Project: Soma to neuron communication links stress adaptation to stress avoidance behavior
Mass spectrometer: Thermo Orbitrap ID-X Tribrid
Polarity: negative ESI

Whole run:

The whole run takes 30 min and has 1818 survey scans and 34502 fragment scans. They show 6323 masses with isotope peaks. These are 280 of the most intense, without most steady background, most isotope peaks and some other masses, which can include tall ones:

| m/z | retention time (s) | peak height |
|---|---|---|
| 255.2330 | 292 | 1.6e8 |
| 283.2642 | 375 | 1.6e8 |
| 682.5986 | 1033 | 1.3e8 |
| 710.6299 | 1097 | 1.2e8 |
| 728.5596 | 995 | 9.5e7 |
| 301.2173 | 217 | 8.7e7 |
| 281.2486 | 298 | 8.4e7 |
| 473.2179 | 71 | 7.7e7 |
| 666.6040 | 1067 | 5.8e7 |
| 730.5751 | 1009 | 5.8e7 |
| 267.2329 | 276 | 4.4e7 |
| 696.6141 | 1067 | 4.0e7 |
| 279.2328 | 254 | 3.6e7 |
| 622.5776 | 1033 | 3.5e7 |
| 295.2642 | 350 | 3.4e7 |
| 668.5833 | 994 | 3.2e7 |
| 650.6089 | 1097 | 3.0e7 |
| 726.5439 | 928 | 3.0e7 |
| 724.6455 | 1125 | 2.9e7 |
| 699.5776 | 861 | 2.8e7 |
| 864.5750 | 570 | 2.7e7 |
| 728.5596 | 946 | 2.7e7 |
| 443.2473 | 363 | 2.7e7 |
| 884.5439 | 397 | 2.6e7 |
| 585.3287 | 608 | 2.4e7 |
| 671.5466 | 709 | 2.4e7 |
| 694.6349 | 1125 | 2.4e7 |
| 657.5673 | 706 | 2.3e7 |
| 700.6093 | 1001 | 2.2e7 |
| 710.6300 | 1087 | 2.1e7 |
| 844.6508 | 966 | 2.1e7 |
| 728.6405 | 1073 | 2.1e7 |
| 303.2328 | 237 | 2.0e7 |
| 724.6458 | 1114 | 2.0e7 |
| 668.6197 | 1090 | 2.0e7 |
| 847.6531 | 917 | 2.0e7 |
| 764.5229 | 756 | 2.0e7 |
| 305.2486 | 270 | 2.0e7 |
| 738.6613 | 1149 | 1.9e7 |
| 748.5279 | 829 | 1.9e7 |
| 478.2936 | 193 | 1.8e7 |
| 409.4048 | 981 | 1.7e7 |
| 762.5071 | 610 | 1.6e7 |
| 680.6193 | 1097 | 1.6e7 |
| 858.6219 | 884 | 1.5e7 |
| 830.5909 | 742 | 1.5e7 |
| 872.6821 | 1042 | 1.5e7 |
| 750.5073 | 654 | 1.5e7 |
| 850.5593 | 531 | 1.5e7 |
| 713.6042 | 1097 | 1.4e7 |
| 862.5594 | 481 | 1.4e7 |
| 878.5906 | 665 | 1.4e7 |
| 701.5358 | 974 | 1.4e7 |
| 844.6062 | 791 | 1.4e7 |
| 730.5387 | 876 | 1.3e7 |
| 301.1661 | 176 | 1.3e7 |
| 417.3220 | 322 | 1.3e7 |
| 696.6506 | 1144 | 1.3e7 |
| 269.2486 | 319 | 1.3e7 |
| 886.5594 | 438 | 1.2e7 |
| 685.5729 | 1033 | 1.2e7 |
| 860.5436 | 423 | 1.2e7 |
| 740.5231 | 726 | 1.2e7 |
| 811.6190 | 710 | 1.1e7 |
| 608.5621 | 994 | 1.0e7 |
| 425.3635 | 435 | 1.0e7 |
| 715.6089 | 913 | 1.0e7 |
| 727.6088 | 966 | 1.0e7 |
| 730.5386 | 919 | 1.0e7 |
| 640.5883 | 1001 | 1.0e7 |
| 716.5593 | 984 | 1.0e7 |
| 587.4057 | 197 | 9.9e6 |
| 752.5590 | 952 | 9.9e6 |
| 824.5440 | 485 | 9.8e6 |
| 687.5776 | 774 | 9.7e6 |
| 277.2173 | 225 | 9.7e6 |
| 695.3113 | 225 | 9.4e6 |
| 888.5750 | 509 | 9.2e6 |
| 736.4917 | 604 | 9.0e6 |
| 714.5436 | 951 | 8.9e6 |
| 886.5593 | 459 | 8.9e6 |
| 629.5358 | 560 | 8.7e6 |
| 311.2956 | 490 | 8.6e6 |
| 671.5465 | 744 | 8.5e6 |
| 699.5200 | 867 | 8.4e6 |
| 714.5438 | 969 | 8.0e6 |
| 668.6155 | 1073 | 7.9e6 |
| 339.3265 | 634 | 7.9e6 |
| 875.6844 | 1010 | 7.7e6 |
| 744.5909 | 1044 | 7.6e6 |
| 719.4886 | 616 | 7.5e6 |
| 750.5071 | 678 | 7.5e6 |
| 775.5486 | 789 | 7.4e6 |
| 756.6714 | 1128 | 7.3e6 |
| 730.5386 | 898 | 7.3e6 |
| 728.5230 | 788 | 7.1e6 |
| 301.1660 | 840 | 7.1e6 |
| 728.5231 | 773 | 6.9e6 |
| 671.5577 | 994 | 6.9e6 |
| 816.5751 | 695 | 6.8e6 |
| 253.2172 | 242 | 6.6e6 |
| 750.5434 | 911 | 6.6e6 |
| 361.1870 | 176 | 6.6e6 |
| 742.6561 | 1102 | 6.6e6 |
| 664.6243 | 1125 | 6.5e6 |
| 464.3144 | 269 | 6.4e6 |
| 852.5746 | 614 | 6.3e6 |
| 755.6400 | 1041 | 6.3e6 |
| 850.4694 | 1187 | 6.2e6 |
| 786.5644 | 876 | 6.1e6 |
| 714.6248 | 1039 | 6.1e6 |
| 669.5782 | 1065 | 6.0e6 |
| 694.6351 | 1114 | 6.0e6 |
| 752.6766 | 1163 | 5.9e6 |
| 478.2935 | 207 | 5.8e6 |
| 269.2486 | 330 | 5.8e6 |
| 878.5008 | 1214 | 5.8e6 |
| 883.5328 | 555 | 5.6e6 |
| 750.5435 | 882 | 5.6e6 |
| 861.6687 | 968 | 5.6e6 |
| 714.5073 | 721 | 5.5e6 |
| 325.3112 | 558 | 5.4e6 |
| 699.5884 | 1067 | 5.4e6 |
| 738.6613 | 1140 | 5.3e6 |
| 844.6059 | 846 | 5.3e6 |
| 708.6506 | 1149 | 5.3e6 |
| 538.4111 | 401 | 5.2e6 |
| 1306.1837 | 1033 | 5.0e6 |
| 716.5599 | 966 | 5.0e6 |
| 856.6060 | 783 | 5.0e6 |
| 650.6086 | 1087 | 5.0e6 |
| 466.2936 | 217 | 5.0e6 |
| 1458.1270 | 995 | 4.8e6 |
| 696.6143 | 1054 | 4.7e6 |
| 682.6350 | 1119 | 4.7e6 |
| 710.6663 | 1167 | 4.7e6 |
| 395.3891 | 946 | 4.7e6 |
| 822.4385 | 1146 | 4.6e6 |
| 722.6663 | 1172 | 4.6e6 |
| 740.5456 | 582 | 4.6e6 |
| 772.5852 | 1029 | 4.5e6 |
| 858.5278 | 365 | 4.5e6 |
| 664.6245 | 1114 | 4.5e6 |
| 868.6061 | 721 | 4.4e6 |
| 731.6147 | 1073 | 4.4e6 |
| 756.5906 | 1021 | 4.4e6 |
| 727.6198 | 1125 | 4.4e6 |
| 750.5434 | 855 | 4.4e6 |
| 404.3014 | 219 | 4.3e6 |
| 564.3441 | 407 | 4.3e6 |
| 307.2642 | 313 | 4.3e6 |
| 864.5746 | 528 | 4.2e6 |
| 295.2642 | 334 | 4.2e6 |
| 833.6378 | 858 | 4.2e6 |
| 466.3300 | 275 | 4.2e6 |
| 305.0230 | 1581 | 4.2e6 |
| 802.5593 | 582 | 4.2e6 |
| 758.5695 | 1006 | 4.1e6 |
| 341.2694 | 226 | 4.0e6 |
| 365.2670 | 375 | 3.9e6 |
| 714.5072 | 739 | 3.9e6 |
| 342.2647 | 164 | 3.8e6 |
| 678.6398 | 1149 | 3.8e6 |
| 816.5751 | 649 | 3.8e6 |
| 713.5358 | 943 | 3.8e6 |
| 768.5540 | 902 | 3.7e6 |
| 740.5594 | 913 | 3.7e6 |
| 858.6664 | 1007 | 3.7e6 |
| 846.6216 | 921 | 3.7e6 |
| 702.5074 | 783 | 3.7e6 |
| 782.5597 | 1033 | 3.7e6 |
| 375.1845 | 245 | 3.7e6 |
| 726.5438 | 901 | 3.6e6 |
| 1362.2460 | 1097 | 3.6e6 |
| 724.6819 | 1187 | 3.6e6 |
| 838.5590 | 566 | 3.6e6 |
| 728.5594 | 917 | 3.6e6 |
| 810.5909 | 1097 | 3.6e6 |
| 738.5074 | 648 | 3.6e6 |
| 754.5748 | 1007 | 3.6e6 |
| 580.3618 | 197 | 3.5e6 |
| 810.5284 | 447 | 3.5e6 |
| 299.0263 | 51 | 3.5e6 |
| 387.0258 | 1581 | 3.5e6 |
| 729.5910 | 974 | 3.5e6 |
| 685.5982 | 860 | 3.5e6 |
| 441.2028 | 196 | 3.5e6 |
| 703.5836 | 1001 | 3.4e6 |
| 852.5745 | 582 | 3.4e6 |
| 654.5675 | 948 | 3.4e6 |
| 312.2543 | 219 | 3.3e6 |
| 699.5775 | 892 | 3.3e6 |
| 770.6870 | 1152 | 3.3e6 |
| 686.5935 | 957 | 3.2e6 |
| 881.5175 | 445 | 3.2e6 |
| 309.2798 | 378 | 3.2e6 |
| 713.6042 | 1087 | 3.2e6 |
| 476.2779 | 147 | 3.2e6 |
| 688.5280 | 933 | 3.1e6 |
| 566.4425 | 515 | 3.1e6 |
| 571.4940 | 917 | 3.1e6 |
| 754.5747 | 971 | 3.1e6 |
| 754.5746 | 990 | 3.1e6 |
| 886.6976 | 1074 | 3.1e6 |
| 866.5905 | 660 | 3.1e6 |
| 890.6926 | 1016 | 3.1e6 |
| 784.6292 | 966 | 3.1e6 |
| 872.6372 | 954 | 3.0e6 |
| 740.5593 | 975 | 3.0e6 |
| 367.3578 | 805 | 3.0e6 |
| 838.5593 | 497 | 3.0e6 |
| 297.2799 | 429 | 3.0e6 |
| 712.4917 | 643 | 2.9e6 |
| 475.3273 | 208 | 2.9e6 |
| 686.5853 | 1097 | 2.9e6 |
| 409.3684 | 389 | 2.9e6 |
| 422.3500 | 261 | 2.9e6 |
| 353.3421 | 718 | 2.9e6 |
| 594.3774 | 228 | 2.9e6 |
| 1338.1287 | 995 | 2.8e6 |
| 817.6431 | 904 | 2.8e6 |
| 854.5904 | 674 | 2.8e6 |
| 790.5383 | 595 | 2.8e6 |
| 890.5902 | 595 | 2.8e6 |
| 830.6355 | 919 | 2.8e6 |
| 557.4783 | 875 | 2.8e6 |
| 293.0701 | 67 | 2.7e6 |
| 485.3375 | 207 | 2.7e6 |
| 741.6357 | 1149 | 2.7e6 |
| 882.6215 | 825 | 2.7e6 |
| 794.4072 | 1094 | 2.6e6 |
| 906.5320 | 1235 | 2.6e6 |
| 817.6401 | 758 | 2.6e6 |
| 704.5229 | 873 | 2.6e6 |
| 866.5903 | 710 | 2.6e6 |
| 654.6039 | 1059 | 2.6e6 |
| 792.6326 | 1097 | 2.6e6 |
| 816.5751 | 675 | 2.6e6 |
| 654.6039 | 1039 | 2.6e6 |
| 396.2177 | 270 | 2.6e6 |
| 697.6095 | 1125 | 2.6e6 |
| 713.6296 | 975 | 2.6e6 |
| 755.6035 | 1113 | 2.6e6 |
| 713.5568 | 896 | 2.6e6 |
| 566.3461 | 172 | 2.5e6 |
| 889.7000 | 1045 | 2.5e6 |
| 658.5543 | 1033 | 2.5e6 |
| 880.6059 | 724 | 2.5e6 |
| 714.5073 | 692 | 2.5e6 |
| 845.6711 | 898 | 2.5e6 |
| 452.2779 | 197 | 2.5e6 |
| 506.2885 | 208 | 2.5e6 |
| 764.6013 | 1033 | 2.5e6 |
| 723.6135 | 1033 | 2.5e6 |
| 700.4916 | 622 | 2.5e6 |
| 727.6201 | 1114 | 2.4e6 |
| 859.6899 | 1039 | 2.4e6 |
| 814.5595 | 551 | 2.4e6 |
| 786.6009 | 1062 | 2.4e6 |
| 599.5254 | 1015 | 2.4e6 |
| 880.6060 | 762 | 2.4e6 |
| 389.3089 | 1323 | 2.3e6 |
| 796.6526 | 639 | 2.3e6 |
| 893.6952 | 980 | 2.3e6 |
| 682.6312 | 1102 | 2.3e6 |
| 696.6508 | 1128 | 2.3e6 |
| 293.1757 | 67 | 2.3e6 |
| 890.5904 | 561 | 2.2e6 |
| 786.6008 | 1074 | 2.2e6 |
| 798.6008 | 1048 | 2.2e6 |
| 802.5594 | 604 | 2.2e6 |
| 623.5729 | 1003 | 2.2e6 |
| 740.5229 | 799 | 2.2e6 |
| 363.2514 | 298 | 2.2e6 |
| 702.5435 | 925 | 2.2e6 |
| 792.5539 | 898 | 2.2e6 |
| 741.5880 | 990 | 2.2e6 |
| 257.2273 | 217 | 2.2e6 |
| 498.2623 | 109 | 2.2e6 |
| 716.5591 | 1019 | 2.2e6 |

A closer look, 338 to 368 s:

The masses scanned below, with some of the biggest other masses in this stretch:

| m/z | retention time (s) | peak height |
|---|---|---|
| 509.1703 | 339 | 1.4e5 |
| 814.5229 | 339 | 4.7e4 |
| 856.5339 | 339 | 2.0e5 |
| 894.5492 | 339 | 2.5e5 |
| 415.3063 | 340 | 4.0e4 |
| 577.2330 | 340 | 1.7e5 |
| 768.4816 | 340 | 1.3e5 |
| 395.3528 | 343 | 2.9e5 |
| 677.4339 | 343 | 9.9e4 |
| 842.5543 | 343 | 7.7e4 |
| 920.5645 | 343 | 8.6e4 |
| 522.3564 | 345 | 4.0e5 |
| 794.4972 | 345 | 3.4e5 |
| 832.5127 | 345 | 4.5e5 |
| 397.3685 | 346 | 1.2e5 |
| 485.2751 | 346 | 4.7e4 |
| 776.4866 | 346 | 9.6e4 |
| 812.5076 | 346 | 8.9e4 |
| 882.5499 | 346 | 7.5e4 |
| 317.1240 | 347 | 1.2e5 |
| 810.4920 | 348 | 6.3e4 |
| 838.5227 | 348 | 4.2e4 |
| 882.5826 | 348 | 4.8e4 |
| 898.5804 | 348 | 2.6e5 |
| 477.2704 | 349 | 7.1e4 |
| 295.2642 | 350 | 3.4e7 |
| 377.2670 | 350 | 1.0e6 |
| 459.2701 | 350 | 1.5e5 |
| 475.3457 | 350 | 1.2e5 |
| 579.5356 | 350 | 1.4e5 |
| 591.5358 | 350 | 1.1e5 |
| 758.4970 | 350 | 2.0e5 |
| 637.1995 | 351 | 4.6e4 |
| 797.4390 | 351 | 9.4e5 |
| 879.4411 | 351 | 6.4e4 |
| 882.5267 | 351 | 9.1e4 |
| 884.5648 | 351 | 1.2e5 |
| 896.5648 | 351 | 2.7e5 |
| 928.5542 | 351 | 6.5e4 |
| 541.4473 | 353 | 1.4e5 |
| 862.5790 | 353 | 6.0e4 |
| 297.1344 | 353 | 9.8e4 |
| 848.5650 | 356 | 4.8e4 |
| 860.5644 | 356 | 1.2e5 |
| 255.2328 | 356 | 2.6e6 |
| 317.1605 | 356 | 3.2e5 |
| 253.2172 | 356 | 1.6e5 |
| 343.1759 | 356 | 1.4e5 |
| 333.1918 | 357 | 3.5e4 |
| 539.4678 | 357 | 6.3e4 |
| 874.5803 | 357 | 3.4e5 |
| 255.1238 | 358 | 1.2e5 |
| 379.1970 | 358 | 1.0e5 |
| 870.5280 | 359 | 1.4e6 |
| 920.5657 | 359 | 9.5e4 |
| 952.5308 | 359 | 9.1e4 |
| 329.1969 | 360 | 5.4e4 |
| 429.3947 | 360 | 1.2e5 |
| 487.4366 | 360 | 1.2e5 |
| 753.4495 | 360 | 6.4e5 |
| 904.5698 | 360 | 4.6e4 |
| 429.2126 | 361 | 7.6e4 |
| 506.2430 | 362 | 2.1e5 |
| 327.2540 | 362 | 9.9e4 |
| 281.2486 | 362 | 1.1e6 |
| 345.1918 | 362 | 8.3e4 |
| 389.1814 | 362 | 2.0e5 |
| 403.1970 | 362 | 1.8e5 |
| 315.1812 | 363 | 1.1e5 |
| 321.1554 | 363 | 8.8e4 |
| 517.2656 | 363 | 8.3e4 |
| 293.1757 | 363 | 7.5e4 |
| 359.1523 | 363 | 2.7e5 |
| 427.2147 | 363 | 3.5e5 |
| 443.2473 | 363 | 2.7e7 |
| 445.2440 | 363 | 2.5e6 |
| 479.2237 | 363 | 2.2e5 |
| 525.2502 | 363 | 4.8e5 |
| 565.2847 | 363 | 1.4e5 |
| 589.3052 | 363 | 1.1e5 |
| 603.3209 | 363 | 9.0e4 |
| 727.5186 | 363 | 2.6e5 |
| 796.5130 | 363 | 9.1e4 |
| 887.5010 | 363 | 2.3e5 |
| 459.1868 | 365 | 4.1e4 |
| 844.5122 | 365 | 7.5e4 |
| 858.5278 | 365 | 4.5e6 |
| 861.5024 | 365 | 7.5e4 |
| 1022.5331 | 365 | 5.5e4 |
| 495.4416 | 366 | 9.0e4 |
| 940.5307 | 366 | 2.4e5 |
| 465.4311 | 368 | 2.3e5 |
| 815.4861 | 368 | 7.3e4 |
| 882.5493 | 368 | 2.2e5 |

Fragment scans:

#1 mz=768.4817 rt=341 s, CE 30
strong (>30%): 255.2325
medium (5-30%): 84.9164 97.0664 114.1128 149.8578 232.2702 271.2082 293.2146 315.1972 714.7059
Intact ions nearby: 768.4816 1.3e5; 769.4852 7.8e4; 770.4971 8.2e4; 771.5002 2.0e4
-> Likely formula C41H72NO10P ([M-H]-, ion C41H71NO10P-). (p = 0.95). Likely class: Glycerophospholipids.
Assigned peaks: 97.0664 C6H9O-; 255.2325 C16H31O2-; 293.2146 C21H27N-•; 315.1972 C20H27O3-
Structure candidates for C41H72NO10P [M-H]-, most likely first: CCCCCCCCCCCCCCCC(=O)OCC(COP(=O)(O)OCCN)OC(=O)CCCC=CCC1C=CC(=O)C1C=CC(O)CCCCC (0.19); something else (0.81)

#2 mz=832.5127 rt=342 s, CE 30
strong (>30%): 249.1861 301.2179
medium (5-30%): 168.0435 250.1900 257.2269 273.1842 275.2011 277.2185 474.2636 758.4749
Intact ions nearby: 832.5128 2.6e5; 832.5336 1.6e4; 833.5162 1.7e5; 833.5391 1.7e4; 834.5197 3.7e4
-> The fragments point to phosphatidylcholine: PC 16:3_20:5, C44H72NO8P, [M+CH3COO]-. Double-bond positions are not determined.
Assigned peaks: 168.0435 C4H11NO4P-; 249.1861 C16H25O2-; 257.2269 C19H29-; 275.2011 C18H27O2-; 301.2179 C20H29O2-; 474.2636 C23H41NO7P-; 758.4749 C43H69NO8P-

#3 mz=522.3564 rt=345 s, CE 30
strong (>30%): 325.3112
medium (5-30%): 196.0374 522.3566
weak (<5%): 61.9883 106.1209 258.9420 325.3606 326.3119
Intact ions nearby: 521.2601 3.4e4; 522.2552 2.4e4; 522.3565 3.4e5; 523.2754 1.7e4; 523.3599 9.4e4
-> [M-H]- of LPE 21:0, C26H54NO7P (rule-based lipid annotation).
Assigned peaks: 196.0374 C5H11NO5P-; 325.3112 C21H41O2-; 522.3566 precursor

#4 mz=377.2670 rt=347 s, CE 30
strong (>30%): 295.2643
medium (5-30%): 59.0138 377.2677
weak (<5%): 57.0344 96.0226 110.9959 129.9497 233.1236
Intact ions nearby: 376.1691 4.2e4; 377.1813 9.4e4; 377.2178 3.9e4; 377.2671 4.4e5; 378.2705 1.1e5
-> The ion is C21H38NaO4-. Another ion of the same compound would help confirm this. (p = 0.94).
Assigned peaks: 59.0138 C2H3O2-; 295.2643 C19H35O2-; 377.2677 precursor

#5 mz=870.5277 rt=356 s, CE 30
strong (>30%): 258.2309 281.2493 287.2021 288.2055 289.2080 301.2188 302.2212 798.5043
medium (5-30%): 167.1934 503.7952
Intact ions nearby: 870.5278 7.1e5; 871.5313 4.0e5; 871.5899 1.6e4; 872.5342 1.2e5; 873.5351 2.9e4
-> The ion is C49H77NO10P-. A better scan would help confirm this. Much of the strong signal is not assigned to this ion.

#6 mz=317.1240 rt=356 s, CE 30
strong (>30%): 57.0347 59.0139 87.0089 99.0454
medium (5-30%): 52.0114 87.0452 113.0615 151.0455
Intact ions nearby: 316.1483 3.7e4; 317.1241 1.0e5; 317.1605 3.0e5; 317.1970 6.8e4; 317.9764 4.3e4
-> Ion formula probably C14H21O8-. (p = 0.57) The spectrum may be mixed.
Assigned peaks: 57.0347 C3H5O-; 59.0139 C2H3O2-; 87.0089 C3H3O3-; 87.0452 C4H7O2-; 99.0454 C5H7O2-; 113.0615 C6H9O2-

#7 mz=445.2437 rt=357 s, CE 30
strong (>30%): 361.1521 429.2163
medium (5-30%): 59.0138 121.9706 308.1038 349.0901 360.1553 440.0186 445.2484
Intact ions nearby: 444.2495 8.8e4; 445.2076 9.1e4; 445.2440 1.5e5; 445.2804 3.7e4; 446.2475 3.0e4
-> Ion formula probably C22H37O9-. A better scan would help confirm this. The spectrum may be mixed.

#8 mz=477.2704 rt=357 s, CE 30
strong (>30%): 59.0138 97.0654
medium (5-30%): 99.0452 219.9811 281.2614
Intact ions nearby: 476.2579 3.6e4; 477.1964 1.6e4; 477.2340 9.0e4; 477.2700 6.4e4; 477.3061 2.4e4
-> Ion formula probably C23H41O10-. Another ion of the same compound would help confirm this. (p = 0.62) The spectrum may be mixed.
Assigned peaks: 59.0138 C2H3O2-; 97.0654 C6H9O-; 99.0452 C5H7O2-

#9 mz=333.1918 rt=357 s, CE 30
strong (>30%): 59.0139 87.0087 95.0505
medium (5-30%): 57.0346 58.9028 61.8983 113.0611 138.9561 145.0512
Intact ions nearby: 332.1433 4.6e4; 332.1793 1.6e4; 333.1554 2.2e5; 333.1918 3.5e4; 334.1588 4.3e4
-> Ion formula probably C16H29O7-. A better scan would help confirm this. (p = 0.71) The spectrum may be mixed.
Assigned peaks: 57.0346 C3H5O-; 59.0139 C2H3O2-; 87.0087 C3H3O3-; 95.0505 C6H7O-; 113.0611 C6H9O2-; 145.0512 C6H9O4-

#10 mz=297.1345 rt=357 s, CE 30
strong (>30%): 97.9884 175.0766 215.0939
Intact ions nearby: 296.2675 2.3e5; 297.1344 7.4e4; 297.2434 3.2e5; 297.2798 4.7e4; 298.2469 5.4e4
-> Ion formula probably C15H21O6-. A better scan would help confirm this. The spectrum may be mixed.

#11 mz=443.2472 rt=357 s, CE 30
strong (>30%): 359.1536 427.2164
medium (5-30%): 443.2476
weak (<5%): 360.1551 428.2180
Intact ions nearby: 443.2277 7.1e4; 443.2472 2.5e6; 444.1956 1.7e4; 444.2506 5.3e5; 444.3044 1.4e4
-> Ranked ion formulas (unconfirmed): C23H39O6S- 0.78. The first would be C23H40O6S as [M-H]-. Under C23H39O6S-: fragments: 427.2164 C22H35O6S-, 359.1536 C17H27O6S-.

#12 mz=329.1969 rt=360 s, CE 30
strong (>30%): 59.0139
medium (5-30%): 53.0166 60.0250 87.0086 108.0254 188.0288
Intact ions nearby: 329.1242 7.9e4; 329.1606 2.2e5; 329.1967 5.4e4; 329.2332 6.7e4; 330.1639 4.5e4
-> The ion is C17H29O6-. Another ion of the same compound would help confirm this. (p = 0.92).
Assigned peaks: 59.0139 C2H3O2-; 87.0086 C3H3O3-

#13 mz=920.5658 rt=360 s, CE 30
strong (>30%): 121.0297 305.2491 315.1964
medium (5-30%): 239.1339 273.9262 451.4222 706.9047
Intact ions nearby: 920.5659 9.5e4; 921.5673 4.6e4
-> Ion formula probably C50H83NO12P-. A better scan would help confirm this. (p = 0.71).
Assigned peaks: 121.0297 C7H5O2-; 305.2491 C20H33O2-; 315.1964 C20H27O3-

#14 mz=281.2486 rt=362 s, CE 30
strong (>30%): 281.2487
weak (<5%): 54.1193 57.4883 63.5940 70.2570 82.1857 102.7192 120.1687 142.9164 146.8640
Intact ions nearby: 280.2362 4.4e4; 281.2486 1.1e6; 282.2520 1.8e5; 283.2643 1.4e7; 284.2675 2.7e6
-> Ion formula probably C18H33O2-. A better scan would help confirm this.

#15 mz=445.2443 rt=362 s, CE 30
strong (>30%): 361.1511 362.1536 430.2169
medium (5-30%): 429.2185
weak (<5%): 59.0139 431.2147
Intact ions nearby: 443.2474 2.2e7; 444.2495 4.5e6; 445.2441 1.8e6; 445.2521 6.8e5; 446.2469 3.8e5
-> Ion formula probably C22H37O9-. A better scan would help confirm this.

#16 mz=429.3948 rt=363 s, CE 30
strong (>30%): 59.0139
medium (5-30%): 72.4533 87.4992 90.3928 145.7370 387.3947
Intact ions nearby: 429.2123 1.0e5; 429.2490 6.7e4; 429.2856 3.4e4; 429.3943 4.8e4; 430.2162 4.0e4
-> The ion is C26H53O4-. A better scan would help confirm this. (p = 0.94) The spectrum may be mixed.
Assigned peaks: 59.0139 C2H3O2-

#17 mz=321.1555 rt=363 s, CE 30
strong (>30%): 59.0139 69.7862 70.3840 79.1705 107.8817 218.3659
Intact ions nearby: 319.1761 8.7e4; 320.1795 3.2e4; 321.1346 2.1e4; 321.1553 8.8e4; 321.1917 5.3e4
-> The ion is C14H25O8-. A better scan would help confirm this. Much of the strong signal is not assigned to this ion.

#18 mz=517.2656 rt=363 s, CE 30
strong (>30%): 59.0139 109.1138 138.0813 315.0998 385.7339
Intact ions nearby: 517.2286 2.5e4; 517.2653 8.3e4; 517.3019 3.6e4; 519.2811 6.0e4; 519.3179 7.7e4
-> Ion formula probably C25H41O11-. A better scan would help confirm this. Much of the strong signal is not assigned to this ion.

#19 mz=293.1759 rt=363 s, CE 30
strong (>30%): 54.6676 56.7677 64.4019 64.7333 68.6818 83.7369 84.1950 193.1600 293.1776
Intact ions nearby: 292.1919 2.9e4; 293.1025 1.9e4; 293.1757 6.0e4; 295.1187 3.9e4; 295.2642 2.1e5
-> The ion is C17H25O4-. A better scan would help confirm this. Much of the strong signal is not assigned to this ion.

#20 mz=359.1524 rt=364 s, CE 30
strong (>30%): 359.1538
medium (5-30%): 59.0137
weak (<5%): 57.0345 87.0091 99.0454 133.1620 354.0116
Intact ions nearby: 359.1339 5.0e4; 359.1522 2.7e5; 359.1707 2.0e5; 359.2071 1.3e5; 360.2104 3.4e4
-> Ion formula probably C17H25O8-. The selected precursor is its M+2 isotope peak. (p = 0.79) The spectrum may be mixed.

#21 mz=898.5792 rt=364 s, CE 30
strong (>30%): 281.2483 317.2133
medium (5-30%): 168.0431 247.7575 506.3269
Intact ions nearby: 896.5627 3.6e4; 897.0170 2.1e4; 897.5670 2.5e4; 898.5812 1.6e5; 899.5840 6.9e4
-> A weak lead: PC 38:5;O2, C46H82NO10P, [M+CH3COO]-. (p = 0.52).
Assigned peaks: 168.0431 C4H11NO4P-; 281.2483 C18H33O2-

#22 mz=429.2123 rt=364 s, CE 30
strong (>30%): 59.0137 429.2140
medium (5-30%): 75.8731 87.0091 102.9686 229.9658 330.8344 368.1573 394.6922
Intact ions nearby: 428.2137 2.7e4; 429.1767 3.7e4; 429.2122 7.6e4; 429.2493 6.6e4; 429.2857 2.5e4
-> Ion formula probably C21H33O9-. A better scan would help confirm this. (p = 0.83) The spectrum may be mixed.
Assigned peaks: 59.0137 C2H3O2-; 87.0091 C3H3O3-; 429.2140 precursor

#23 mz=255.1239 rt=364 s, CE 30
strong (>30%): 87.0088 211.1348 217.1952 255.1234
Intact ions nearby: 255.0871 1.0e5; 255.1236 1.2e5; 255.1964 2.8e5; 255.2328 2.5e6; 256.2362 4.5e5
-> Ion formula probably C13H19O5-. (p = 0.53) The spectrum may be mixed.
Assigned peaks: 87.0088 C3H3O3-; 211.1348 C12H19O3-; 255.1234 precursor

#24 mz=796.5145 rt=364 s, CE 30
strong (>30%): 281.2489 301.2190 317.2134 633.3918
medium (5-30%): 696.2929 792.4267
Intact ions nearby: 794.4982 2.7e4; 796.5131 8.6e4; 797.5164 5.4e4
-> Ion formula probably C43H75NO10P-. A better scan would help confirm this. (p = 0.71).
Assigned peaks: 281.2489 C18H33O2-; 633.3918 C36H58O7P-

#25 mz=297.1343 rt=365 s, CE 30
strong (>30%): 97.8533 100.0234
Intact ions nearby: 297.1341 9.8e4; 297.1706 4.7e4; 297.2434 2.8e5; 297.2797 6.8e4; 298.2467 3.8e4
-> Ion formula probably C15H21O6-. A better scan would help confirm this. The spectrum may be mixed.

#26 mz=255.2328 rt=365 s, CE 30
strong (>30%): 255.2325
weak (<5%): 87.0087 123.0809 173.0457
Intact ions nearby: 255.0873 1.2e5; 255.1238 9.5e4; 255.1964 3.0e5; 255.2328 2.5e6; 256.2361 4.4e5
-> Ion formula probably C16H31O2-. A better scan would help confirm this.

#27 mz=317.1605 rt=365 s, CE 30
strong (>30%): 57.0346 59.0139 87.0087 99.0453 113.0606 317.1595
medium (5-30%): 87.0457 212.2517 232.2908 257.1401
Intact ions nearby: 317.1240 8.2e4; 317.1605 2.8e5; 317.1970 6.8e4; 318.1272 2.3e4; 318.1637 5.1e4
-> The ion is C15H25O7-. (p = 0.92).
Assigned peaks: 57.0346 C3H5O-; 59.0139 C2H3O2-; 87.0087 C3H3O3-; 87.0457 C4H7O2-; 99.0453 C5H7O2-; 113.0606 C6H9O2-; 257.1401 C13H21O5-; 317.1595 precursor

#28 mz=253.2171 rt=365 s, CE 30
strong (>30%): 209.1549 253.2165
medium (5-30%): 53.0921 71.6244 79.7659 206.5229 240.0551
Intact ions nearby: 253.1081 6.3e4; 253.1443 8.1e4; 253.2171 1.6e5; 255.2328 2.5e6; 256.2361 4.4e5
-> Likely formula C16H30O2 ([M-H]-, ion C16H29O2-). A better scan would help confirm this. (p = 0.70).
Assigned peaks: 209.1549 C13H21O2-; 253.2165 precursor

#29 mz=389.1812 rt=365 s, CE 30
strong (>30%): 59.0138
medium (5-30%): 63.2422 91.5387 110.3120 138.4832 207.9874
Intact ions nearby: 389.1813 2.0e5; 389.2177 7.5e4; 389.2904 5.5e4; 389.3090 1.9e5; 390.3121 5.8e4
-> The ion is C18H29O9-. A better scan would help confirm this. (p = 0.96) The spectrum may be mixed.
Assigned peaks: 59.0138 C2H3O2-

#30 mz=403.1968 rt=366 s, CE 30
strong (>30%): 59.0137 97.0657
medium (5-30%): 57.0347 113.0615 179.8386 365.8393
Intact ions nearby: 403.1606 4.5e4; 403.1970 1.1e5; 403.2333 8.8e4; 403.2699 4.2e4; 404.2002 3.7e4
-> The ion is C19H31O9-. (p = 0.99).
Assigned peaks: 57.0347 C3H5O-; 59.0137 C2H3O2-; 97.0657 C6H9O-; 113.0615 C6H9O2-

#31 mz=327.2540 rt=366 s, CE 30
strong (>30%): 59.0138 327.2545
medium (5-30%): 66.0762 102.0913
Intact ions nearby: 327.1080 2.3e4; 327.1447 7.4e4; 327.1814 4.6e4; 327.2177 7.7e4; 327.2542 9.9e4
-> The ion is C19H35O4-. (p = 0.91).
Assigned peaks: 59.0138 C2H3O2-; 327.2545 precursor

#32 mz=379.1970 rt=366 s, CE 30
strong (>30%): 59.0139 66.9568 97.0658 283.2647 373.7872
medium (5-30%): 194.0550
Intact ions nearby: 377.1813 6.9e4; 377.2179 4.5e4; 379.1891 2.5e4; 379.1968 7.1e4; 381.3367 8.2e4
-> The ion is C17H31O9-. Another ion of the same compound would help confirm this. Much of the strong signal is not assigned to this ion.

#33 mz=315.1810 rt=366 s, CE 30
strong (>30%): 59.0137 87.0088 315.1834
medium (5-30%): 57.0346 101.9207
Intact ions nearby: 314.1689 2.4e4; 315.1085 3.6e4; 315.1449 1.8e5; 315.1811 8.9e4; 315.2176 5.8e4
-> The ion is C16H27O6-. (p = 0.99).
Assigned peaks: 57.0346 C3H5O-; 59.0137 C2H3O2-; 87.0088 C3H3O3-; 315.1834 precursor

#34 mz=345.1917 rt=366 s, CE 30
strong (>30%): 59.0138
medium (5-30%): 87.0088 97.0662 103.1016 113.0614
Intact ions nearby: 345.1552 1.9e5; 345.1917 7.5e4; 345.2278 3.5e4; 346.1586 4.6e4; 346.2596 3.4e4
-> The ion is C17H29O7-. (p = 0.97).
Assigned peaks: 59.0138 C2H3O2-; 87.0088 C3H3O3-; 97.0662 C6H9O-; 113.0614 C6H9O2-

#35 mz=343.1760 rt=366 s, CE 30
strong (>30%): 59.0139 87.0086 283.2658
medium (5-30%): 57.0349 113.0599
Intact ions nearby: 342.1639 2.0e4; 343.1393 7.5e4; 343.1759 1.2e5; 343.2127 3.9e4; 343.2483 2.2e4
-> The ion is C17H27O7-. (p = 0.90).
Assigned peaks: 57.0349 C3H5O-; 59.0139 C2H3O2-; 87.0086 C3H3O3-; 113.0599 C6H9O2-

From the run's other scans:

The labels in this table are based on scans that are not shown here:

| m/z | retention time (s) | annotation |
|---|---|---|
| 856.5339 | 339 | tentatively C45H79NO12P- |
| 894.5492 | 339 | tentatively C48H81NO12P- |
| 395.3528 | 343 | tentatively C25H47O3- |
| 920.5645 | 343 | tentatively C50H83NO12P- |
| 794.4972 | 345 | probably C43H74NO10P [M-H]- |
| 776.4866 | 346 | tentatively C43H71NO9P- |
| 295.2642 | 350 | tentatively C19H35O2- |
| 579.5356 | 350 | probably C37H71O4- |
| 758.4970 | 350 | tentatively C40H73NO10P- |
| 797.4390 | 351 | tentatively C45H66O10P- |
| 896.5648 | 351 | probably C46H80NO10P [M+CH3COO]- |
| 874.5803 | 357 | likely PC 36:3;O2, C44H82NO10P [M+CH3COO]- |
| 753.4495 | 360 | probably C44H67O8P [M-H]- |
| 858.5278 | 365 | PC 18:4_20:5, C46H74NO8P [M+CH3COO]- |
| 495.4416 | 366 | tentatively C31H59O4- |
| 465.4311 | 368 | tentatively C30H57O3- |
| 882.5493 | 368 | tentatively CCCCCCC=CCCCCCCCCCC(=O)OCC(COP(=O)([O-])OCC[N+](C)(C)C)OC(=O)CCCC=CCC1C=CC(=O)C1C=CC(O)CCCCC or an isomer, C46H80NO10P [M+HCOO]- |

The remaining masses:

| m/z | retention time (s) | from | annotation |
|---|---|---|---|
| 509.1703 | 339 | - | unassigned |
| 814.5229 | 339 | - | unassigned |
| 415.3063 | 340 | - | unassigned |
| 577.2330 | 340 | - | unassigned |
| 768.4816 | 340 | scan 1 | probably C41H72NO10P [M-H]- |
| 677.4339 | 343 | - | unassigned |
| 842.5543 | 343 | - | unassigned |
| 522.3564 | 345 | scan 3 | LPE 21:0, C26H54NO7P [M-H]- |
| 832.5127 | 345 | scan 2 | PC 16:3_20:5, C44H72NO8P [M+CH3COO]- |
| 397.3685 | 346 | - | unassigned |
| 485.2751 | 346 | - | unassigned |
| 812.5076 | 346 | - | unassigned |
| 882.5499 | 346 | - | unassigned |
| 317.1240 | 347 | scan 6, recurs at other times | tentatively C14H21O8- (the spectrum may be mixed) (perhaps background, or a peak's tail) |
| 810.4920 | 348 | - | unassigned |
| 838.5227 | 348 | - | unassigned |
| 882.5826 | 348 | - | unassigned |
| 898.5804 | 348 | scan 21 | tentatively PC 38:5;O2, C46H82NO10P [M+CH3COO]- |
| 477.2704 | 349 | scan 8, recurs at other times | tentatively C23H41O10- (the spectrum may be mixed) (perhaps background, or a peak's tail) |
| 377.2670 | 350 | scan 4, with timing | probably [M-H+CH3COONa]- of the molecule that gives 295.2642 (tentatively C19H36O2) |
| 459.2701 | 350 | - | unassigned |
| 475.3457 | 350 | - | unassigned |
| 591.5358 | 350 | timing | probably [2M-H]- of the molecule that gives 295.2642 (tentatively C19H36O2) |
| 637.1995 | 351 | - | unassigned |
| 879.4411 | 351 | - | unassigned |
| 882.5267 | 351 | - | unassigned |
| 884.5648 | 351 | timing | probably [M+HCOO]- of the molecule that gives 898.5804 (tentatively PC 38:5;O2) |
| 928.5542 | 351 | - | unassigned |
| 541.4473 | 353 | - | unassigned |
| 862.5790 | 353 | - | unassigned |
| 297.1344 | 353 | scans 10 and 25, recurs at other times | tentatively C15H21O6- (the spectrum may be mixed) (perhaps background, or a peak's tail) |
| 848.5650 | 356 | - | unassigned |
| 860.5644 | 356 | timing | probably [M+HCOO]- of the molecule that gives 874.5803 (likely PC 36:3;O2) |
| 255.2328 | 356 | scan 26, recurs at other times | tentatively C16H31O2- (perhaps background, or a peak's tail) |
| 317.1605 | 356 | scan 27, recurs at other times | C15H25O7- (perhaps background, or a peak's tail) |
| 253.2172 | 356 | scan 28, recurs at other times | probably C16H30O2 [M-H]- (perhaps background, or a peak's tail) |
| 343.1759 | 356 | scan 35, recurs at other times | C17H27O7- (perhaps background, or a peak's tail) |
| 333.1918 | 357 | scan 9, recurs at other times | tentatively C16H29O7- (the spectrum may be mixed) (perhaps background, or a peak's tail) |
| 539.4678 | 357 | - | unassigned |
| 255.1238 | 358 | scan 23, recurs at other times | tentatively C13H19O5- (the spectrum may be mixed) (perhaps background, or a peak's tail) |
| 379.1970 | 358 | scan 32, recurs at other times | probably C17H31O9- (the spectrum may be mixed) (perhaps background, or a peak's tail) |
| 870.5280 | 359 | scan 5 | probably C49H77NO10P- (the spectrum may be mixed) |
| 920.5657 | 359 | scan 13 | tentatively C50H83NO12P- |
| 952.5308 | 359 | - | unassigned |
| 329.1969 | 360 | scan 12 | probably C17H29O6- |
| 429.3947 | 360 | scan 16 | probably C26H53O4- (the spectrum may be mixed) |
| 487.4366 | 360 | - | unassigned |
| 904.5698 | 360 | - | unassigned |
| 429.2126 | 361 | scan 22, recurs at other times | tentatively C21H33O9- (the spectrum may be mixed) (perhaps background, or a peak's tail) |
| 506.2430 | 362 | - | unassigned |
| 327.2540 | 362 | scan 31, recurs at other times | C19H35O4- (perhaps background, or a peak's tail) |
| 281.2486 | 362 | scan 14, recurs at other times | tentatively C18H33O2- (perhaps background, or a peak's tail) |
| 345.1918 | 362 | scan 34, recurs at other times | C17H29O7- (perhaps background, or a peak's tail) |
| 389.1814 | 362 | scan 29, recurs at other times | probably C18H29O9- (the spectrum may be mixed) (perhaps background, or a peak's tail) |
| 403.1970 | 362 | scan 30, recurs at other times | C19H31O9- (perhaps background, or a peak's tail) |
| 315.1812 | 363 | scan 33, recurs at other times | C16H27O6- (perhaps background, or a peak's tail) |
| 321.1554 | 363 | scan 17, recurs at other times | probably C14H25O8- (the spectrum may be mixed) (perhaps background, or a peak's tail) |
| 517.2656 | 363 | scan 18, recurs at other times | tentatively C25H41O11- (the spectrum may be mixed) (perhaps background, or a peak's tail) |
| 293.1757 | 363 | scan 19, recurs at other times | probably C17H25O4- (the spectrum may be mixed) (perhaps background, or a peak's tail) |
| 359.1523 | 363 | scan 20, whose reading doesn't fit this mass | unassigned |
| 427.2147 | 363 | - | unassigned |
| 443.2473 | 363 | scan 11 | unassigned |
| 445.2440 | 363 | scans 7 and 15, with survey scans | probably an isotope peak of 443.2473, and not the ion that its scan alone suggests |
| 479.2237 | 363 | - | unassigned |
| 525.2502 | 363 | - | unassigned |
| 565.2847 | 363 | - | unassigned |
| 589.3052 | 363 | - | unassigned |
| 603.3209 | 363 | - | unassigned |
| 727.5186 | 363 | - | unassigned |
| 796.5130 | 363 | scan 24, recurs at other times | tentatively C43H75NO10P- (perhaps background, or a peak's tail) |
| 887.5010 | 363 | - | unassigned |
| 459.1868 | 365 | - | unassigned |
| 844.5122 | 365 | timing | probably [M+HCOO]- of the molecule that gives 858.5278 (PC 18:4_20:5) |
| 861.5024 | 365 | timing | probably [M+NO3]- of the molecule that gives 858.5278 (PC 18:4_20:5) |
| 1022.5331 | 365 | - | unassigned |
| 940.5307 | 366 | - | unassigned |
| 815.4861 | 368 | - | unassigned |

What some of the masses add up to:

- At 348 s, 2 masses probably come from one molecule, tentatively PC 38:5;O2 (C46H82NO10P): 898.5804 [M+CH3COO]- and 884.5648 [M+HCOO]-.
- At 350 s, 3 masses probably come from one molecule, C19H36O2: 295.2642 [M-H]-, 377.2670 [M-H+CH3COONa]- and 591.5358 [2M-H]-.
- At 357 s, 2 masses probably come from one molecule, likely PC 36:3;O2 (C44H82NO10P): 874.5803 [M+CH3COO]- and 860.5644 [M+HCOO]-.
- At 365 s, 3 masses probably come from one molecule, PC 18:4_20:5 (C46H74NO8P): 858.5278 [M+CH3COO]-, 844.5122 [M+HCOO]- and 861.5024 [M+NO3]-.